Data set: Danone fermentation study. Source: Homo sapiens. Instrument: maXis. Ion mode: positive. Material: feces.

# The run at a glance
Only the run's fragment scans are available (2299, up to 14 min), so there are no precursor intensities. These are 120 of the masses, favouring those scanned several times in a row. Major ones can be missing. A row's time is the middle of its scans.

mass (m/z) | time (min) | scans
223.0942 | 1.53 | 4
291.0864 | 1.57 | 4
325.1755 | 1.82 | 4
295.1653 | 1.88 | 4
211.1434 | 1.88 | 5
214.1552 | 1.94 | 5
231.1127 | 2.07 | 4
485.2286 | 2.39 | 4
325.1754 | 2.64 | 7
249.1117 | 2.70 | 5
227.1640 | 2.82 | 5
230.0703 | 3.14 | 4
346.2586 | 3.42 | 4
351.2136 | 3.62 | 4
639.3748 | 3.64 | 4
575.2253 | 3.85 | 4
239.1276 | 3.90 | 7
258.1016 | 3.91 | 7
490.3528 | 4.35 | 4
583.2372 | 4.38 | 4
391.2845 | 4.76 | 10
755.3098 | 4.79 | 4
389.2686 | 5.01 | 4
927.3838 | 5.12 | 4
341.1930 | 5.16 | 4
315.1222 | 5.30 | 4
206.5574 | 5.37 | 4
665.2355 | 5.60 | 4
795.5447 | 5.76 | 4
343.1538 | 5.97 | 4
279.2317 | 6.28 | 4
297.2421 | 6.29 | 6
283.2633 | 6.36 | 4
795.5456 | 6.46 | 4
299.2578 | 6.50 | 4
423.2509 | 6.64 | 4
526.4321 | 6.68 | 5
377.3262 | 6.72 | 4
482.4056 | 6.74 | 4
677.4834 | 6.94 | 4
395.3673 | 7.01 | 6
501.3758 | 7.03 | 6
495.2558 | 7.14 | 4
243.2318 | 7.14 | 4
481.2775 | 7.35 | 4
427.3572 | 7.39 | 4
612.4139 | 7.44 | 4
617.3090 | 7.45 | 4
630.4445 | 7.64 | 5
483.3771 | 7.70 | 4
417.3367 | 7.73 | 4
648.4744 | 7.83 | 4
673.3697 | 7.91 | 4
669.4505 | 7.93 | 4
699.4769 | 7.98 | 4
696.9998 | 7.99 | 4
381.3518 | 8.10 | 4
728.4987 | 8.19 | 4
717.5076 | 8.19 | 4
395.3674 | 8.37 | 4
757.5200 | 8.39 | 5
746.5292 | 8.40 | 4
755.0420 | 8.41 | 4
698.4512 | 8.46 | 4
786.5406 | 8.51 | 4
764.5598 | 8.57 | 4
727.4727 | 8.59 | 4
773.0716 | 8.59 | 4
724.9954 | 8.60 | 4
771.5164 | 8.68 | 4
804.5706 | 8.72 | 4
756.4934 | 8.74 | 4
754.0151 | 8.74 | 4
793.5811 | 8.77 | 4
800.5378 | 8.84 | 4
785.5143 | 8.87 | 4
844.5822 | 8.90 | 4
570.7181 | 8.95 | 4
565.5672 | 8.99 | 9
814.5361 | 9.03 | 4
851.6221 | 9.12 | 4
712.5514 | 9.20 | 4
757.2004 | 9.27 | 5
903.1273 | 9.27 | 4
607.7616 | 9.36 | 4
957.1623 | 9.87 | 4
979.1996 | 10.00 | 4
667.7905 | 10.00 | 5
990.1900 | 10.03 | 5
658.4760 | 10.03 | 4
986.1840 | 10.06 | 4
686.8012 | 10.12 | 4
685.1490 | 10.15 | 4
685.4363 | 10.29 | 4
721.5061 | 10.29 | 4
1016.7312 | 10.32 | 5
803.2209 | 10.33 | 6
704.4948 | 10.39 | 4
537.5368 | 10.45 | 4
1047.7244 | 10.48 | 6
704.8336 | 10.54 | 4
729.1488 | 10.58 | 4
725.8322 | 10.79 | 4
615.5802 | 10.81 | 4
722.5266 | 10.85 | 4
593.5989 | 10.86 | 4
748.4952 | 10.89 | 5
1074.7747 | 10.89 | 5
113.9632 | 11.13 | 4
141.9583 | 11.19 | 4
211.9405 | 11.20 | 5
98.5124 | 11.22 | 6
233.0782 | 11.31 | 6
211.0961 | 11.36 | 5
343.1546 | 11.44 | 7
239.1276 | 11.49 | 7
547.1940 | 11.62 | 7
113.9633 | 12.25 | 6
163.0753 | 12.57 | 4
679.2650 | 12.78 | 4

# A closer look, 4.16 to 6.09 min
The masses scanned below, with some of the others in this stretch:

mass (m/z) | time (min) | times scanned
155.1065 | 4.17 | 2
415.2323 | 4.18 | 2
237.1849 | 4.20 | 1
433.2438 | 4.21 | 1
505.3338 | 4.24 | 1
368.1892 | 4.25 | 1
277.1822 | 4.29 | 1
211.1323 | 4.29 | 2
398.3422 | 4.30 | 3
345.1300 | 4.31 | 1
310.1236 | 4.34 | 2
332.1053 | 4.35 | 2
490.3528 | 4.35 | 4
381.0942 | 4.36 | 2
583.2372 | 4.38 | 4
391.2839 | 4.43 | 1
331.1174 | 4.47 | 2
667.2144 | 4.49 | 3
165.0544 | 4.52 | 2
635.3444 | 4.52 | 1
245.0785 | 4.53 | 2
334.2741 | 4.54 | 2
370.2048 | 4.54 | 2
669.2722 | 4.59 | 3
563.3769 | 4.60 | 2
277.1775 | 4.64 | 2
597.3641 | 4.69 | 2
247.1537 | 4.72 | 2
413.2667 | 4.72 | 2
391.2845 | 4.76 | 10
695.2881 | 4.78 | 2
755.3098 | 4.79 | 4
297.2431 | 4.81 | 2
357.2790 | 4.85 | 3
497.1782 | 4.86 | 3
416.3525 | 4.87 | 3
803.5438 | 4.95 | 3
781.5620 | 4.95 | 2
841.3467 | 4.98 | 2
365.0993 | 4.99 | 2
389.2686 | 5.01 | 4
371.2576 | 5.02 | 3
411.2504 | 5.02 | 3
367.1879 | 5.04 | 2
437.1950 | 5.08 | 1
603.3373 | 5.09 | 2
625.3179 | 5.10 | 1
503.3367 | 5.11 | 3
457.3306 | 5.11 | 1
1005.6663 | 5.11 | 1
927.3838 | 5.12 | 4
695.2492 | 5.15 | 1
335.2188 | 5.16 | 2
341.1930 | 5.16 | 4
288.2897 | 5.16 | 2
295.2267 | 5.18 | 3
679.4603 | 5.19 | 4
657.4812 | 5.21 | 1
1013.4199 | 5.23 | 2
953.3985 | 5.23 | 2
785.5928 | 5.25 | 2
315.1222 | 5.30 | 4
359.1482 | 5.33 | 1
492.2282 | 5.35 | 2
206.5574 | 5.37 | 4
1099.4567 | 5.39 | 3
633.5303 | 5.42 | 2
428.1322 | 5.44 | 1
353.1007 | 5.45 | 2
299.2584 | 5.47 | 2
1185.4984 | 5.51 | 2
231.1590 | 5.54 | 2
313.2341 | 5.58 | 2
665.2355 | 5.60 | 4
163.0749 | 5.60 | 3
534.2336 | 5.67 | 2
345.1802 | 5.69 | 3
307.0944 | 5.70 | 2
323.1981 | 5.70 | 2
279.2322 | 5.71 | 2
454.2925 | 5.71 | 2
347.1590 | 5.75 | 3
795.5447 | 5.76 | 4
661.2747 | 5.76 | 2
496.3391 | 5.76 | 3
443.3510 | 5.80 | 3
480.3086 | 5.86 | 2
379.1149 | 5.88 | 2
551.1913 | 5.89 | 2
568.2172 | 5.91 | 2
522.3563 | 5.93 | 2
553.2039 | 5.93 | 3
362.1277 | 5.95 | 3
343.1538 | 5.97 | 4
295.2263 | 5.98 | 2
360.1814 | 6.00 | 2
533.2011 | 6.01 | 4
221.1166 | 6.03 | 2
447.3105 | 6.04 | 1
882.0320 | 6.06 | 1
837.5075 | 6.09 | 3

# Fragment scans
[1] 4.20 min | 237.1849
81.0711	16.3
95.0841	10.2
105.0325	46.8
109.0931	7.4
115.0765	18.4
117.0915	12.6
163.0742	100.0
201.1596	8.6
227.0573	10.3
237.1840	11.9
Ion formula probably C15H25O2+.

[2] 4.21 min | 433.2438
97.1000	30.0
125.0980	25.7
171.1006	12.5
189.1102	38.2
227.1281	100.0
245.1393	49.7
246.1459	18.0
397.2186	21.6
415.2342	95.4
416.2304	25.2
Ion formula probably C21H37O9+.
Peaks:
415.2342 = C21H35O8+ loss of H2O
245.1393 = C12H21O5+ loss of C9H16O4
227.1281 = C12H19O4+
171.1006 = C9H15O3+

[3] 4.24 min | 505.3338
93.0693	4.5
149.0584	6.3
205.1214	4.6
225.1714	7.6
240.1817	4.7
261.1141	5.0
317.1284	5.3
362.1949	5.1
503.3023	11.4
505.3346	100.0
Ion formula probably C24H50NaO9+. This ion alone may not settle the call.

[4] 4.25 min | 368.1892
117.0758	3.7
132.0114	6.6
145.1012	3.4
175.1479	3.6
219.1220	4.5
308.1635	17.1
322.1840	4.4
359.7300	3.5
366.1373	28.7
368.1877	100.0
Ion formula probably C19H30NO4S+. This spectrum alone may not be enough to confirm it.

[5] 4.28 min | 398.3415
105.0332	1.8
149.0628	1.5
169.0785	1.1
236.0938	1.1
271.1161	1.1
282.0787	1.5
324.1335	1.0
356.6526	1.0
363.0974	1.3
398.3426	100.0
Ion formula probably C27H44NO+.

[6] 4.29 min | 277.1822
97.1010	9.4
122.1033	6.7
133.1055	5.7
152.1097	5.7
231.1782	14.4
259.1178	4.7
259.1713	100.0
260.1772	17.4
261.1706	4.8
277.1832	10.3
Ion formula probably C14H29O3S+. Estimated probability 0.57.
Peaks:
277.1832 = precursor
259.1713 = C14H27O2S+ loss of H2O
231.1782 = C13H27OS+ loss of CH2O2
97.1010 = C7H13+ loss of C7H16O3S

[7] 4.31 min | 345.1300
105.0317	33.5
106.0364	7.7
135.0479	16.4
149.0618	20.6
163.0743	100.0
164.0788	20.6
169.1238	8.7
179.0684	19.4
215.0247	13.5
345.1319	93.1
Ion formula probably C17H22NaO6+. This scan alone may not settle the call. Estimated probability 0.81.
Peaks:
345.1319 = precursor
179.0684 = C8H12NaO3+ loss of C9H10O3
163.0743 = C10H11O2+ loss of C7H11NaO4
105.0317 = C5H6NaO+

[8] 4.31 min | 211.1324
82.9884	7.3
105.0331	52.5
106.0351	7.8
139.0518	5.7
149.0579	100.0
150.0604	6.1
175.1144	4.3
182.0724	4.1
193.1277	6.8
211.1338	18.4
Ion formula C12H19O3+; adduct and structure open. This scan alone may not settle the call. Some main peaks are unassigned, so the spectrum may be mixed.

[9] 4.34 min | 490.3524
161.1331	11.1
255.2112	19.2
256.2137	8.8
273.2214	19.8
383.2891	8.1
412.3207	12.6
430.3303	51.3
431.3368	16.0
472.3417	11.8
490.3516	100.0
Ion C29H48NO5+, likely [M+H]+ of C29H47NO5; structure open. Estimated probability 0.91.
Peaks:
490.3516 = precursor
472.3417 = C29H46NO4+ loss of H2O
431.3368 = C27H45NO3+•
430.3303 = C27H44NO3+ loss of C2H4O2
412.3207 = C27H42NO2+ loss of C2H6O3
273.2214 = C19H29O+
255.2112 = C19H27+
161.1331 = C12H17+
Possible structures for C29H47NO5 [M+H]+ (probability):
15% CC(=O)OC1CC(CO)CNC12OC1CC3C4CCC5CC(O)CCC5(C)C4CCC3(C)C1C2C (in silico)
3% CC(=O)OC1CCC2(C)C(CCC3C2CCC2(C)C3CC3OC4(NCC(CO)CC4O)C(C)C32)C1 (in silico)
82% other

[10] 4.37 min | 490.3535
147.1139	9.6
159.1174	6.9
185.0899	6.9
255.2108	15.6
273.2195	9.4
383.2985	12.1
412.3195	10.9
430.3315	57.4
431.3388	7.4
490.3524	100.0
Ion formula C29H48NO5+; adduct and structure open. Estimated probability 0.91.
Peaks:
490.3524 = precursor
431.3388 = C27H45NO3+•
430.3315 = C27H44NO3+ loss of C2H4O2
412.3195 = C27H42NO2+ loss of C2H6O3
273.2195 = C19H29O+
255.2108 = C19H27+
159.1174 = C12H15+

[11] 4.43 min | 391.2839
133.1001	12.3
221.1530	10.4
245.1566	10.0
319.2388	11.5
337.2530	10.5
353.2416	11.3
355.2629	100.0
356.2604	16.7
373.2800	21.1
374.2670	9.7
Ion formula C24H39O4+; adduct and structure open. Estimated probability 1.00.
Peaks:
355.2629 = C24H35O2+ loss of 2 H2O
337.2530 = C24H33O+ loss of 3 H2O
221.1530 = C14H21O2+ loss of C10H18O2
133.1001 = C10H13+
Possible structures for C24H38O4 [M+H]+ (probability):
21% 3a,7k-chenodeoxy-cholic-acid, CC(CCC(=O)O)C1CCC2C3C(=O)CC4CC(O)CCC4(C)C3CCC12C
3% 3beta-Hydroxy-11-oxo-5beta-cholan-24-oic Acid, CC(CCC(=O)O)C1CCC2C3CCC4CC(O)CCC4(C)C3C(=O)CC12C
76% other

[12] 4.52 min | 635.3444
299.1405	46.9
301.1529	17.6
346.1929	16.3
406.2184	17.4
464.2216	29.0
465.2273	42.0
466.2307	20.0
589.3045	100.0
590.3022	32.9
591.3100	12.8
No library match. Formula: undetermined. Mass differences fit C2H6O to 589.3045.

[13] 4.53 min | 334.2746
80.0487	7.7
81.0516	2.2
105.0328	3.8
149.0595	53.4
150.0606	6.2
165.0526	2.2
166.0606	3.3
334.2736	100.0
Ion formula C21H36NO2+; adduct and structure open. Estimated probability 0.91.
Peaks:
334.2736 = precursor
149.0595 = C9H9O2+ loss of C12H27N
105.0328 = C7H5O+
80.0487 = C5H6N+
Possible structures for C21H35NO2 [M+H]+ (probability):
14% N-dodecyl-4-ethoxybenzamide, CCCCCCCCCCCCNC(=O)c1ccc(OCC)cc1
86% other

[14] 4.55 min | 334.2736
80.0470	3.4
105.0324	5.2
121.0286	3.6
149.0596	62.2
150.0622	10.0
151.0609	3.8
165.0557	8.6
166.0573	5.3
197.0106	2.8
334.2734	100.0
Ion formula C21H36NO2+; adduct and structure open. Estimated probability 0.91.
Peaks:
334.2734 = precursor
149.0596 = C9H9O2+ loss of C12H27N
121.0286 = C7H5O2+
105.0324 = C7H5O+

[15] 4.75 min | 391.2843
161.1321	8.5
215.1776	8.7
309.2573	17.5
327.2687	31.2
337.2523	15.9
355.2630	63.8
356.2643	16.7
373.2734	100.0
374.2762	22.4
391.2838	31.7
Tentative: 12-Ketolithocholic acid (C24H38O4, [M+H]+), O=C1CC2C(CCC3CC(O)CCC32C)C2CCC(C(C)CCC(=O)O)C12C, or a close isomer.
Peaks:
391.2838 = precursor
373.2734 = C24H37O3+ loss of H2O
355.2630 = C24H35O2+ loss of 2 H2O
337.2523 = C24H33O+ loss of 3 H2O
327.2687 = C23H35O+ loss of CH2O2 + H2O
309.2573 = C23H33+
161.1321 = C12H17+

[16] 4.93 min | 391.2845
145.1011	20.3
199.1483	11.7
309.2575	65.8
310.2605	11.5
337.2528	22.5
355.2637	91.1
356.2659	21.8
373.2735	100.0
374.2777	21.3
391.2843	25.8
12-Ketolithocholic acid, C24H38O4, [M+H]+, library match (level 2). SMILES C(C)(CCC(=O)O)C1CCC2C3CCC4CC(O)CCC4(C)C3CC(=O)C12C.
Peaks:
391.2843 = precursor
373.2735 = C24H37O3+ loss of H2O
355.2637 = C24H35O2+ loss of 2 H2O
337.2528 = C24H33O+ loss of 3 H2O
309.2575 = C23H33+
199.1483 = C15H19+ loss of C9H20O4
145.1011 = C11H13+

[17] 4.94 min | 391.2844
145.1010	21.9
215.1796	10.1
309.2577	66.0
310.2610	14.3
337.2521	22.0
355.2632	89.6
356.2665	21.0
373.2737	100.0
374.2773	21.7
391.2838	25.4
Neutral formula C24H38O4 ([M+H]+); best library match 12-Ketolithocholic acid, SMILES CC(CCC(=O)O)C1CCC2C3CCC4CC(O)CCC4(C)C3CC(=O)C12C.
Peaks:
391.2838 = precursor
373.2737 = C24H37O3+ loss of H2O
355.2632 = C24H35O2+ loss of 2 H2O
337.2521 = C24H33O+ loss of 3 H2O
309.2577 = C23H33+
215.1796 = C16H23+ loss of C8H16O4
145.1010 = C11H13+

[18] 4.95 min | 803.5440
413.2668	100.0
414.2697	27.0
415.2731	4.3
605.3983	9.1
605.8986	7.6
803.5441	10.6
Ion formula C48H76NaO8+; adduct and structure open. Estimated probability 1.00.
Peaks:
803.5441 = precursor
605.3983 = C33H58NaO8+ loss of C15H18

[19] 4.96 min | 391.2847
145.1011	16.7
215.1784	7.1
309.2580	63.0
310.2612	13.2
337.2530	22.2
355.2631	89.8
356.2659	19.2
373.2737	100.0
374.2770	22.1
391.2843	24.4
Level 2: 12-Ketolithocholic acid | C24H38O4 | [M+H]+ | CC(CCC(=O)O)C1CCC2C3CCC4CC(O)CCC4(C)C3CC(=O)C12C.
Peaks:
391.2843 = precursor
373.2737 = C24H37O3+ loss of H2O
355.2631 = C24H35O2+ loss of 2 H2O
337.2530 = C24H33O+ loss of 3 H2O
309.2580 = C23H33+
215.1784 = C16H23+ loss of C8H16O4
145.1011 = C11H13+

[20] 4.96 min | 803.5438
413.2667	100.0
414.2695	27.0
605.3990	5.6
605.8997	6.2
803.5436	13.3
Ion formula C48H76NaO8+; adduct and structure open. Estimated probability 1.00.
Peaks:
803.5436 = precursor
605.3990 = C33H58NaO8+ loss of C15H18

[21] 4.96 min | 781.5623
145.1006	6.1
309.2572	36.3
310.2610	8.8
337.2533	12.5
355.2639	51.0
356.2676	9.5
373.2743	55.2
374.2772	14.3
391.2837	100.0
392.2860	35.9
Ion formula C48H77O8+; adduct and structure open. Estimated probability 1.00.
Peaks:
391.2837 = C24H39O4+
373.2743 = C24H37O3+
355.2639 = C24H35O2+
337.2533 = C24H33O+
309.2572 = C23H33+
145.1006 = C11H13+

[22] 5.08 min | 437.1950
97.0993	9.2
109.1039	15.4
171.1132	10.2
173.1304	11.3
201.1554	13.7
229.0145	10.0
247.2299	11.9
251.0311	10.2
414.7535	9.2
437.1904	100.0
Ion formula probably C24H30NaO6+. This scan alone may not settle the call.

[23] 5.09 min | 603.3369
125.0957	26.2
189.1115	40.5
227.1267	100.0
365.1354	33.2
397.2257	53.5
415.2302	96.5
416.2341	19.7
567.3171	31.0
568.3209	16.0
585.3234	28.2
Ion formula probably C30H51O12+.
Peaks:
585.3234 = C30H49O11+ loss of H2O
568.3209 = C30H48O10+•
567.3171 = C30H47O10+ loss of 2 H2O
415.2302 = C21H35O8+ loss of C9H16O4
227.1267 = C12H19O4+
189.1115 = C9H17O4+
125.0957 = C8H13O+

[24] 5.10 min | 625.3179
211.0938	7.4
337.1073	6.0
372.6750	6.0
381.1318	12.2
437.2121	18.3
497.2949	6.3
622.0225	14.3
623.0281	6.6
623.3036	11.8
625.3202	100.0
Ion formula probably C30H50NaO12+. This scan alone may not settle the call.

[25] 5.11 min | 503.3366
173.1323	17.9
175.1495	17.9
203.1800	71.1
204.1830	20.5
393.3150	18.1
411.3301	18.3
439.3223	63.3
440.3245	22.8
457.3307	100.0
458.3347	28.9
[M+H]+ of C30H46O6; best candidate, uncertain: Medicagenic acid, CC1(C)CCC2(C(=O)O)CCC3(C)C(=CCC4C5(C)CC(O)C(O)C(C)(C(=O)O)C5CCC43C)C2C1. This scan alone may not settle the call. Estimated probability 0.57.
Peaks:
457.3307 = C29H45O4+ loss of CH2O2
439.3223 = C29H43O3+ loss of CH2O2 + H2O
393.3150 = C28H41O+ loss of C2H6O5
203.1800 = C15H23+
173.1323 = C13H17+
Possible structures for C30H46O6 [M+H]+ (probability):
57% Medicagenic acid, CC1(C)CCC2(C(=O)O)CCC3(C)C(=CCC4C5(C)CC(O)C(O)C(C)(C(=O)O)C5CCC43C)C2C1
43% other

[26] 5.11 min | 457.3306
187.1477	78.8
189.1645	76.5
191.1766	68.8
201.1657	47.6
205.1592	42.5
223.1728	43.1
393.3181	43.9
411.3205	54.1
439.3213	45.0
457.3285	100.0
Ion formula C29H45O4+; adduct and structure open.

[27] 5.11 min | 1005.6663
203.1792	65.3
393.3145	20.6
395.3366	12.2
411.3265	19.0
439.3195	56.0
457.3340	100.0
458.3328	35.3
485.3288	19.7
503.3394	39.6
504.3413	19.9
Appears at about the same time as scan 25, and together they fit one molecule, C30H46O6, as [M+H]+ there and [2M+H]+ here. The ion is then C60H93O12+.
Peaks:
504.3413 = C30H48O6+•
485.3288 = C23H49O10+
439.3195 = C29H43O3+
411.3265 = C28H43O2+
393.3145 = C28H41O+
203.1792 = C15H23+

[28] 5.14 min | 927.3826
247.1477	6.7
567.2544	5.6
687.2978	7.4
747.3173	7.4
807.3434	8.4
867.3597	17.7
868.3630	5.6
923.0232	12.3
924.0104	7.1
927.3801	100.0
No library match. Formula: undetermined. Mass differences fit C2H4O2 to 867.3597, C6H12O6 to 747.3173.

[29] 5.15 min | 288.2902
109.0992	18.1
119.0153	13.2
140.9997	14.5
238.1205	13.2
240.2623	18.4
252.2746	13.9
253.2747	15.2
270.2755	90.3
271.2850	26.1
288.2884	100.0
Ion formula probably C17H38NO2+.

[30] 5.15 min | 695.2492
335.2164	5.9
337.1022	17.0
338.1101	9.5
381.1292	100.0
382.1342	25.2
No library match. Tentative formulas, best first: C28H43N2O18+ 0.33.

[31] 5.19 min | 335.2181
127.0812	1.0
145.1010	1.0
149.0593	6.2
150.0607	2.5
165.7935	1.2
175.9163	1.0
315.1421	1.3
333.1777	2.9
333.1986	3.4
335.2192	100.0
Ion formula C18H32NaO4+; adduct and structure open. This scan alone may not settle the call.

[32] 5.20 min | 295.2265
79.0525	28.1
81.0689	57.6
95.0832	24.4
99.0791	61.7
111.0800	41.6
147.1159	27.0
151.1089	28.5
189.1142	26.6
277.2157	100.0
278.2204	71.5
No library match. Formula: undetermined. Mass differences fit H2O to 277.2157. Low-mass fragments fit 147.1159 C11H15+, 81.0689 C6H9+.

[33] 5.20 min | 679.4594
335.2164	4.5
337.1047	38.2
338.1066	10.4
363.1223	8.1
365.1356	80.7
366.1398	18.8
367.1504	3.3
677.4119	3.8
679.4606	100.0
Ion formula probably C33H68NaO12+. This ion alone may not settle the call.

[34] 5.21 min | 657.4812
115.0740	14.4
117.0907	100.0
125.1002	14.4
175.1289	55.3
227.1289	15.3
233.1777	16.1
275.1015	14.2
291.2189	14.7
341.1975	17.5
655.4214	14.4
Ion formula C33H69O12+; adduct and structure open. This scan alone may not settle the call.

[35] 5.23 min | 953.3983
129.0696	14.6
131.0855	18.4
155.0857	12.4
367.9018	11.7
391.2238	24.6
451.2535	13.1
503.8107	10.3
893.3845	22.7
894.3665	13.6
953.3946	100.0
Ion formula probably C44H66NaO21+. This scan alone may not settle the call. Estimated probability 0.84.
Peaks:
953.3946 = precursor
451.2535 = C21H39O10+
391.2238 = C24H32NaO3+
155.0857 = C12H11+
131.0855 = C10H11+
129.0696 = C10H9+

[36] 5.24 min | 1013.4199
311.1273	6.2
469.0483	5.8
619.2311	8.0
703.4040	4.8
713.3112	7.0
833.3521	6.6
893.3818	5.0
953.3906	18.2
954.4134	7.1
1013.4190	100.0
Ion formula probably C46H70NaO23+. This scan alone may not settle the call. Estimated probability 0.79.
Peaks:
1013.4190 = precursor
954.4134 = C46H66O21+•
833.3521 = C40H58NaO17+ loss of C6H12O6
713.3112 = C36H50NaO13+
619.2311 = C20H43O21+
311.1273 = C19H19O4+

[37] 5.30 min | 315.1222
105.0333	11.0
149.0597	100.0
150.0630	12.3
[M+H]+ of C18H18O5; best candidate, uncertain: Diethylene glycol dibenzoate, O=C(OCCOCCOC(=O)c1ccccc1)c1ccccc1. Estimated probability 0.62.
Peaks:
149.0597 = C9H9O2+ loss of C9H10O3
105.0333 = C7H5O+
Possible structures for C18H18O5 [M+H]+ (probability):
62% Diethylene glycol dibenzoate, O=C(OCCOCCOC(=O)c1ccccc1)c1ccccc1
38% other

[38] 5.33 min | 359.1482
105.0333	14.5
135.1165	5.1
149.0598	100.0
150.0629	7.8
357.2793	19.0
[M+H]+ of C20H22O6; best candidate, uncertain: Triethylene glycol dibenzoate, O=C(OCCOCCOCCOC(=O)c1ccccc1)c1ccccc1. Estimated probability 0.60.
Peaks:
149.0598 = C9H9O2+
135.1165 = C10H15+
105.0333 = C7H5O+
Possible structures for C20H22O6 [M+H]+ (probability):
60% Triethylene glycol dibenzoate, O=C(OCCOCCOCCOC(=O)c1ccccc1)c1ccccc1
40% other

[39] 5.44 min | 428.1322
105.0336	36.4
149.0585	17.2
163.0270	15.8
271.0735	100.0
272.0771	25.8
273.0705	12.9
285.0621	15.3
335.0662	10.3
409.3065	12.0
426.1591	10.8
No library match. Formula: undetermined.

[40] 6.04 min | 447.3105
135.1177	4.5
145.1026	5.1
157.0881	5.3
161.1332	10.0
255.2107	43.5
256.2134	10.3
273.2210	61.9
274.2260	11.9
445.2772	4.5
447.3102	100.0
Ion C27H43O5+, likely [M+H]+ of C27H42O5; structure open. Estimated probability 0.94.
Peaks:
447.3102 = precursor
273.2210 = C19H29O+ loss of C8H14O4
255.2107 = C19H27+ loss of C8H16O5
161.1332 = C12H17+

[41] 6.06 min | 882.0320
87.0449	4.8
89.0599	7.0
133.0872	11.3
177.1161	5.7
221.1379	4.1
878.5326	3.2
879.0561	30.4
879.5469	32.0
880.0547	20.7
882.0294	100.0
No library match. Formula: undetermined. Low-mass fragments fit 89.0599 C4H9O2+.

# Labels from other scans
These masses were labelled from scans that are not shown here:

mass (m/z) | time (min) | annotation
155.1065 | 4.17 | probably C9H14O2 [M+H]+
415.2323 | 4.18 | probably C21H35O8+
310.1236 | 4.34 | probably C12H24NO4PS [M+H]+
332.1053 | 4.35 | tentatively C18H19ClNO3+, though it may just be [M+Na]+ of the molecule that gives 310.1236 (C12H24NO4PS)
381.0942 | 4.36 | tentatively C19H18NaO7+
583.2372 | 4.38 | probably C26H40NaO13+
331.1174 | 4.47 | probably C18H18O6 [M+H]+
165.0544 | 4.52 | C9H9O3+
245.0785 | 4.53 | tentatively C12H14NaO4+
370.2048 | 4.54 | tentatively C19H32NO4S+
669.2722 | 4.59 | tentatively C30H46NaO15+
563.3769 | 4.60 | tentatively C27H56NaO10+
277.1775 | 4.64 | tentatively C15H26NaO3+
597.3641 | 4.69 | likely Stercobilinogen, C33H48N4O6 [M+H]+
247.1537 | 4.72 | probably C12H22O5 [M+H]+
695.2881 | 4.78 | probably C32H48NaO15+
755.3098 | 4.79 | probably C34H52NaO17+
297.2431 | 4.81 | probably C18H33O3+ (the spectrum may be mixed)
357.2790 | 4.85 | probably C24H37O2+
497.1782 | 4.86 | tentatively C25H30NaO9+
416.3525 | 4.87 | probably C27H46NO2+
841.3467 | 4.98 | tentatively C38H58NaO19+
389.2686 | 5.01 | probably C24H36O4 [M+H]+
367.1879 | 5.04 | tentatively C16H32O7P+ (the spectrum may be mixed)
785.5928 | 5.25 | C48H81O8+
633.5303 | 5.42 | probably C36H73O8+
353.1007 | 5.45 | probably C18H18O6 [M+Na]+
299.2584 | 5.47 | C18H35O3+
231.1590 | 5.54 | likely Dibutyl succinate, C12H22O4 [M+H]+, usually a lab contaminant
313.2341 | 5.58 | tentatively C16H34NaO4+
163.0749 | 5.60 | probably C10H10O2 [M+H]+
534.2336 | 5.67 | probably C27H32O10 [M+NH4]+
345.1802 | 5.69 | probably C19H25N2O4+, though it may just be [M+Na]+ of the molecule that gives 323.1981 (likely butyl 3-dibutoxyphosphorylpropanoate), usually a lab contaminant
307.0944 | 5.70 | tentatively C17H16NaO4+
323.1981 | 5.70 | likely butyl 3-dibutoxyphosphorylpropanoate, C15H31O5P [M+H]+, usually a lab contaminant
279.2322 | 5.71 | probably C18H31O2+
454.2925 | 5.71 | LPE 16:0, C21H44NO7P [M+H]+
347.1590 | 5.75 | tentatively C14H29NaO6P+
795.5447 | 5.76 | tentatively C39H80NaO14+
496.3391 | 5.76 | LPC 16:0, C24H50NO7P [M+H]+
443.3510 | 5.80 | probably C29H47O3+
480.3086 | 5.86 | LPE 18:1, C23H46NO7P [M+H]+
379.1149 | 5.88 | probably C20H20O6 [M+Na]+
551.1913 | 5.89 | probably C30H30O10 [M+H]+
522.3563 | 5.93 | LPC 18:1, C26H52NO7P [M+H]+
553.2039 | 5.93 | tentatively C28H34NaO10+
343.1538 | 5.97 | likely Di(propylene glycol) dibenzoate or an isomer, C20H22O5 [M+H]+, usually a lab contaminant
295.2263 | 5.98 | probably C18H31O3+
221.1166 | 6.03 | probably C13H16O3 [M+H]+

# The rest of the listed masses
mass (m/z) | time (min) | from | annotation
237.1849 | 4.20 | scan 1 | tentatively C15H25O2+
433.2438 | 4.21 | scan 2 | tentatively C21H37O9+
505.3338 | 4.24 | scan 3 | tentatively C24H50NaO9+
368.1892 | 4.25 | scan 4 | tentatively C19H30NO4S+
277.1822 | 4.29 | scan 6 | tentatively C14H29O3S+
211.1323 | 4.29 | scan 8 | probably C12H19O3+ (the spectrum may be mixed)
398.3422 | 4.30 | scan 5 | tentatively C27H44NO+
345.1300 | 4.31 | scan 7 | tentatively C17H22NaO6+
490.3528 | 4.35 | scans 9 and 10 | probably C29H47NO5 [M+H]+
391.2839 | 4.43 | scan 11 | C24H39O4+
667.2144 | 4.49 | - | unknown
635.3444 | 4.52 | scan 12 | unknown
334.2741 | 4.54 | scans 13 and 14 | C21H36NO2+
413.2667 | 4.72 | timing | probably [M+Na]+ of the molecule that gives 391.2845 (putatively 12-Ketolithocholic acid)
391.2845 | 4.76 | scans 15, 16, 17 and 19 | putatively 12-Ketolithocholic acid, C24H38O4 [M+H]+
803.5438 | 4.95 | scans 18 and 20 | C48H76NaO8+
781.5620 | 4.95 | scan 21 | C48H77O8+
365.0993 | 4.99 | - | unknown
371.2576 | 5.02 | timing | probably [M+H-H2O]+ of the molecule that gives 389.2686 (C24H36O4)
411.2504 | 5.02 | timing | probably [M+Na]+ of the molecule that gives 389.2686 (C24H36O4)
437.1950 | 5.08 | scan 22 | tentatively C24H30NaO6+
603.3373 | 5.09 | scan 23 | tentatively C30H51O12+
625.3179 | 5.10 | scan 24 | tentatively C30H50NaO12+
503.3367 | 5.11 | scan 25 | tentatively Medicagenic acid, C30H46O6 [M+H]+
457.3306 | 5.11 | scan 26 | probably C29H45O4+
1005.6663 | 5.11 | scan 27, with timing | probably [2M+H]+ of the molecule that gives 503.3367 (tentatively Medicagenic acid)
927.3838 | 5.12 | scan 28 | unknown
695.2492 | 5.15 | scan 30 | unknown
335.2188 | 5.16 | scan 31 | probably C18H32NaO4+
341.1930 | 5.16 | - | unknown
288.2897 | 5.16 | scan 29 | tentatively C17H38NO2+
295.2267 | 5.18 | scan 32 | unknown
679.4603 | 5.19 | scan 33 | tentatively C33H68NaO12+
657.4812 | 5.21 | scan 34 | probably C33H69O12+
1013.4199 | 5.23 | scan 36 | tentatively C46H70NaO23+
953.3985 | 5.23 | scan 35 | tentatively C44H66NaO21+
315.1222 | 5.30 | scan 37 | tentatively Diethylene glycol dibenzoate, C18H18O5 [M+H]+, usually a lab contaminant
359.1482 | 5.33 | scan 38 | tentatively Triethylene glycol dibenzoate, C20H22O6 [M+H]+, usually a lab contaminant
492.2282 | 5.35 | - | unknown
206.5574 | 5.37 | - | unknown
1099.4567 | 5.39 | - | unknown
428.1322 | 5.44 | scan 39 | unknown
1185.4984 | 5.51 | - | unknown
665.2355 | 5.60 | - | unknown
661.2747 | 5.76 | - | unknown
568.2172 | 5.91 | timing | probably [M+NH4]+ of the molecule that gives 551.1913 (C30H30O10)
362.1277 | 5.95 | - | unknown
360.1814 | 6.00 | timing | probably [M+NH4]+ of the molecule that gives 343.1538 (likely Di(propylene glycol) dibenzoate or an isomer), usually a lab contaminant
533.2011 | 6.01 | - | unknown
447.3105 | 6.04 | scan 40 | probably C27H42O5 [M+H]+
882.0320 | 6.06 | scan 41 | unknown
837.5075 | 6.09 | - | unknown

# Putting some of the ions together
- At 4.76 min, 2 masses probably come from one molecule, putatively 12-Ketolithocholic acid (C24H38O4): 391.2845 [M+H]+ and 413.2667 [M+Na]+.
- At 5.01 min, 3 masses probably come from one molecule, C24H36O4: 389.2686 [M+H]+, 411.2504 [M+Na]+ and 371.2576 [M+H-H2O]+.
- At 5.11 min, 2 masses probably come from one molecule, tentatively Medicagenic acid (C30H46O6): 503.3367 [M+H]+ and 1005.6663 [2M+H]+.
- At 5.89 min, 2 masses probably come from one molecule, C30H30O10: 551.1913 [M+H]+ and 568.2172 [M+NH4]+.
- At 5.97 min, 2 masses probably come from one molecule, likely Di(propylene glycol) dibenzoate or an isomer (C20H22O5), usually a lab contaminant: 343.1538 [M+H]+ and 360.1814 [M+NH4]+.